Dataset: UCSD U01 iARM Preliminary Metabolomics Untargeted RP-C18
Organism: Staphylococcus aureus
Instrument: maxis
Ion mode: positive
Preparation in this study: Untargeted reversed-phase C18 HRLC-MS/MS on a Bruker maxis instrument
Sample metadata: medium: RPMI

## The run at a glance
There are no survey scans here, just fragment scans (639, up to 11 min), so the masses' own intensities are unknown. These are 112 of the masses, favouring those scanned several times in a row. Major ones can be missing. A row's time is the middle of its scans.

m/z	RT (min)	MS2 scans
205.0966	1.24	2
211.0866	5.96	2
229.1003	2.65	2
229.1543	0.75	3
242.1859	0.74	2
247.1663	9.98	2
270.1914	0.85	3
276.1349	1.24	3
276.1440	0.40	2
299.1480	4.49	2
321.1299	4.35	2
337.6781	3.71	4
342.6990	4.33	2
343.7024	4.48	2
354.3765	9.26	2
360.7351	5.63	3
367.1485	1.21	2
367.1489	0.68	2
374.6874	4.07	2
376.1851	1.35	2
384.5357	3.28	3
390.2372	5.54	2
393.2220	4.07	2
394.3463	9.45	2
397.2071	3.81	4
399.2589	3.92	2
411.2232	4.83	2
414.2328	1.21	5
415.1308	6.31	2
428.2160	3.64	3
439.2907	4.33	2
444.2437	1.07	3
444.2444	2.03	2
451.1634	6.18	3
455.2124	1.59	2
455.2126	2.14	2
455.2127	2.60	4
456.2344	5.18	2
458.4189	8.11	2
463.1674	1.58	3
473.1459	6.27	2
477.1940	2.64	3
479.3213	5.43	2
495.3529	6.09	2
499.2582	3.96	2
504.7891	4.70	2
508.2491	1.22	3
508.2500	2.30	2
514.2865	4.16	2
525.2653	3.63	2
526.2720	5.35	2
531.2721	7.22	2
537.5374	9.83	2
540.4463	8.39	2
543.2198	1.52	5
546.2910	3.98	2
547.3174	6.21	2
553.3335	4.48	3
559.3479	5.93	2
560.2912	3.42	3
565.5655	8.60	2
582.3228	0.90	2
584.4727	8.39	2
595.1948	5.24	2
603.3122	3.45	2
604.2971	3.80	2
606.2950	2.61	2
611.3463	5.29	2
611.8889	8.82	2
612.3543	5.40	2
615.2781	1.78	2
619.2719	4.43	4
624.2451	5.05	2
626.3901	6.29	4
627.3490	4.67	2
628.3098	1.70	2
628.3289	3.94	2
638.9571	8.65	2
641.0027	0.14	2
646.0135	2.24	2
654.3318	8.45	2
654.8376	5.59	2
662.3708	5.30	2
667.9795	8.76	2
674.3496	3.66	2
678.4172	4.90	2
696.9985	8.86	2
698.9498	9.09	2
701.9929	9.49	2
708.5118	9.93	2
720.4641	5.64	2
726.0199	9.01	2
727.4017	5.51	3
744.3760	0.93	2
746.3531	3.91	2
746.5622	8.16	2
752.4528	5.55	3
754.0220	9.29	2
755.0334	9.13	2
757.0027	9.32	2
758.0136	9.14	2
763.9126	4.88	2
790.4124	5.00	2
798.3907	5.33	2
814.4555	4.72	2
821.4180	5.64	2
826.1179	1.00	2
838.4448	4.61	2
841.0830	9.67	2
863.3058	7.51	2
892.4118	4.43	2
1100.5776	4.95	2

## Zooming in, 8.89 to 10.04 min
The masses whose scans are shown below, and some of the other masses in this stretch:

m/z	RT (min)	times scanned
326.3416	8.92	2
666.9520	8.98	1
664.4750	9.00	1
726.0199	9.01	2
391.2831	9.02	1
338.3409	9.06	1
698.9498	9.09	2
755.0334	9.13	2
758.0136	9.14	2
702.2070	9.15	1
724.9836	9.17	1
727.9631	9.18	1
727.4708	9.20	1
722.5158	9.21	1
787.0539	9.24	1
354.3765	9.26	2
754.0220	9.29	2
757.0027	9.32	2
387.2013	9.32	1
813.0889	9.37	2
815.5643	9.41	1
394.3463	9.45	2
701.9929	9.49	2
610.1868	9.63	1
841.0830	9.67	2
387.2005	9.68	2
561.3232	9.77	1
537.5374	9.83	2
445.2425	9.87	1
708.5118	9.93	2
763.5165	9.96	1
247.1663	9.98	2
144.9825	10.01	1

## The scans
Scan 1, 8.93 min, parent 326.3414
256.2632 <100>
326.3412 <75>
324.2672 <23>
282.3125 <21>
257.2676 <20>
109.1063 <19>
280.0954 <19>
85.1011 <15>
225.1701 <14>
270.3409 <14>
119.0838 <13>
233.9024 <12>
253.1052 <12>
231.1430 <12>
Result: Best ion formula, uncertain: C21H44NO+. Some main peaks are unassigned, so the spectrum may be mixed.

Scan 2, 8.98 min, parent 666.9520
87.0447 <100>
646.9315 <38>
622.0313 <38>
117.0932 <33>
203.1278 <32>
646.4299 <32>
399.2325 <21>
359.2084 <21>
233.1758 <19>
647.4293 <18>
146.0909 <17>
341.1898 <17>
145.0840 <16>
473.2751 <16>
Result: Fragments with one fitting formula: 117.0932 C6H13O2+, 87.0447 C4H7O2+.

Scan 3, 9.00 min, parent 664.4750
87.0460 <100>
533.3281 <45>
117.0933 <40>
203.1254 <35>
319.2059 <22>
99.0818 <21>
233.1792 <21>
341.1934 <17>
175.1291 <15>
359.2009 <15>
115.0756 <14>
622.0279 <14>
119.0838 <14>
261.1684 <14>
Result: Fragments with one fitting formula: 87.0460 C4H7O2+.

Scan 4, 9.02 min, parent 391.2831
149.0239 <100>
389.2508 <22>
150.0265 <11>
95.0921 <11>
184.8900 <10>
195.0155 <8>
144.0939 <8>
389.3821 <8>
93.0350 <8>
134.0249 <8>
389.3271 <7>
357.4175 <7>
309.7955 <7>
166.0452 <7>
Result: Ion formula C24H39O4+; adduct and structure open. (p = 0.96).
Peaks: 93.0350 C6H5O+; 149.0239 C8H5O3+

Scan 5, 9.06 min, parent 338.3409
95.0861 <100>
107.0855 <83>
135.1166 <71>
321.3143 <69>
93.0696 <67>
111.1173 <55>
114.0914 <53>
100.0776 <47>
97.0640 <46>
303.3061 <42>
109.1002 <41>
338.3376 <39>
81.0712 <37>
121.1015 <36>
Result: A weak lead: FA 22:1 amide, C22H43NO, [M+H]+. (p = 0.58).
Peaks: 81.0712 C6H9+; 93.0696 C7H9+; 95.0861 C7H11+; 97.0640 C6H9O+; 100.0776 C5H10NO+; 107.0855 C8H11+; 109.1002 C8H13+; 111.1173 C8H15+; 114.0914 C6H12NO+; 121.1015 C9H13+; 135.1166 C10H15+; 303.3061 C22H39+; 321.3143 C22H41O+

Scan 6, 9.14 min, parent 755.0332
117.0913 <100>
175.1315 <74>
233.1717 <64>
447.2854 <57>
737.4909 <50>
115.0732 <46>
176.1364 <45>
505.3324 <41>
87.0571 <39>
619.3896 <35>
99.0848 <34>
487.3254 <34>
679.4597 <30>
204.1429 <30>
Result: Fragments with one fitting formula: 87.0571 C3H7N2O+.

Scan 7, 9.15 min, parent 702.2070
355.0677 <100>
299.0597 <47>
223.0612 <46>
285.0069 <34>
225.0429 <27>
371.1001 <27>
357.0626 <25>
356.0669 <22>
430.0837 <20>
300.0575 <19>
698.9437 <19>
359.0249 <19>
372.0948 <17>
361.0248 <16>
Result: Reads as siloxane background ion. (p = 0.95)

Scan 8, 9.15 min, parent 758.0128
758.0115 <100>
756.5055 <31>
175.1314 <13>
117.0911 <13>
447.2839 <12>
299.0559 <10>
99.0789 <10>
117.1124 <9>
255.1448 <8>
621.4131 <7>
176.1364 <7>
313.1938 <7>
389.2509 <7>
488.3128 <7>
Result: Fragments with one fitting formula: 117.1124 C4H13N4+.

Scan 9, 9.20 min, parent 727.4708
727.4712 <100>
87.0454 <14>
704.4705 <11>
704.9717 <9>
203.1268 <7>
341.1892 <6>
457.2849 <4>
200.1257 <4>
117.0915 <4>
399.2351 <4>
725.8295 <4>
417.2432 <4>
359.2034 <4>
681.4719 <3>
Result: Losses from the precursor: CH2O2 to 681.4719. Fragments with one fitting formula: 87.0454 C4H7O2+.

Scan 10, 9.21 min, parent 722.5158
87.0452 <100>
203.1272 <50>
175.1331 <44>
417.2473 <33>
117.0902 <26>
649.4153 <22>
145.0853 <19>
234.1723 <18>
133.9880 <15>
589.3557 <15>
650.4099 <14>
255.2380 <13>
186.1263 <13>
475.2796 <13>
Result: Fragments with one fitting formula: 87.0452 C4H7O2+.

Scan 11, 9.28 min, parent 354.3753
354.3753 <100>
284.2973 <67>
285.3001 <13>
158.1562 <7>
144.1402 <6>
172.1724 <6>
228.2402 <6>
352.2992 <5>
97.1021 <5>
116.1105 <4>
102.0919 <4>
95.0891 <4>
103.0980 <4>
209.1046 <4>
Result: [M+H]+ of C23H47NO; probably amylamine-C18:0, CCCCCCCCCCCCCCCCCC(=O)NCCCCC or a near isomer. (p = 0.75).
Possible structures for C23H47NO [M+H]+ (probability): amylamine-C18:0, CCCCCCCCCCCCCCCCCC(=O)NCCCCC 0.14; N-(3-methylbutyl)octadecanamide, CCCCCCCCCCCCCCCCCC(=O)NCCC(C)C 0.11; N-undecyldodecanamide, CCCCCCCCCCCNC(=O)CCCCCCCCCCC 0.03; not listed 0.72
Peaks: 97.1021 C7H13+; 102.0919 C5H12NO+; 144.1402 C8H18NO+; 158.1562 C9H20NO+; 284.2973 C18H38NO+; 354.3753 C23H48NO+ precursor

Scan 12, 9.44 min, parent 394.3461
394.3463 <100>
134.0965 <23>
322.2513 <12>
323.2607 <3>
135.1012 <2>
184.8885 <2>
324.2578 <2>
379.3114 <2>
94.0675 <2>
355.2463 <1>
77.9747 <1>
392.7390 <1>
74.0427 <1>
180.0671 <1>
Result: Tentatively DODPA, CC(C)(C)CC(C)(C)c1ccc(Nc2ccc(C(C)(C)CC(C)(C)C)cc2)cc1 (C28H43N, [M+H]+). A better scan would help confirm this. (p = 0.56).
Possible structures for C28H43N [M+H]+ (probability): DODPA, CC(C)(C)CC(C)(C)c1ccc(Nc2ccc(C(C)(C)CC(C)(C)C)cc2)cc1 0.56; CCC(C)CC(C)(C)c1ccc(Nc2ccc(C(C)(C)CC(C)(C)C)cc2)cc1 0.05; not listed 0.39
Peaks: 134.0965 C9H12N+; 322.2513 C23H32N+; 394.3463 C28H44N+ precursor

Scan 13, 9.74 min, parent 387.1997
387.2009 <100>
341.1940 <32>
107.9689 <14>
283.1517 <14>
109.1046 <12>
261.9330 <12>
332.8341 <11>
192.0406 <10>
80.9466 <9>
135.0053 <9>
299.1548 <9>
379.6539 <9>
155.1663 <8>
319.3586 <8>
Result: Losses from the precursor: CH2O2 to 341.1940.

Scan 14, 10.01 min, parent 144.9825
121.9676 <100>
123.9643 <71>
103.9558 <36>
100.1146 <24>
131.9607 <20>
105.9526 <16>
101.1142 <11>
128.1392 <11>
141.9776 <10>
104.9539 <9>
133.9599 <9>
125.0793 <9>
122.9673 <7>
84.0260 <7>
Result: Reads as inorganic or metal-containing ion. (p = 0.80)

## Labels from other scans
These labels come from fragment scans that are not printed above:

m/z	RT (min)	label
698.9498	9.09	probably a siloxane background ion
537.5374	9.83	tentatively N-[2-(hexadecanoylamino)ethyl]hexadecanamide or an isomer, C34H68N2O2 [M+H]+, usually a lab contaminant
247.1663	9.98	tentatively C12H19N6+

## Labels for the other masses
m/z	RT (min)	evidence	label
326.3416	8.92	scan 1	tentatively C21H44NO+ (the spectrum may be mixed)
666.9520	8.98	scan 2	unknown
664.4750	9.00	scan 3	unknown
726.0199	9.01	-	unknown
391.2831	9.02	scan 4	C24H39O4+
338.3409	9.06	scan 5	tentatively FA 22:1 amide, C22H43NO [M+H]+, usually a lab contaminant
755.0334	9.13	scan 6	unknown
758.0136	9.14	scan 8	unknown
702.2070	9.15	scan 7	probably a siloxane background ion
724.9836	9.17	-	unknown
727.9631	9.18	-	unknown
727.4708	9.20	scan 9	unknown
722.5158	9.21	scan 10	unknown
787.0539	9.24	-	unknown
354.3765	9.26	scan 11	likely amylamine-C18:0 or an isomer, C23H47NO [M+H]+
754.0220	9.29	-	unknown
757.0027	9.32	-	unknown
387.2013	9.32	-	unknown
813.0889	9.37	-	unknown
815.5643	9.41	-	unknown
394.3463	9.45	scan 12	tentatively DODPA, C28H43N [M+H]+, usually a lab contaminant
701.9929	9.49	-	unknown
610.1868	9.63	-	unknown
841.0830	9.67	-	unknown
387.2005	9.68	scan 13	unknown
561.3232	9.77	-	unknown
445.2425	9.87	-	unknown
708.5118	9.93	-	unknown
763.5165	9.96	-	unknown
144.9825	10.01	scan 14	probably an inorganic or metal-containing ion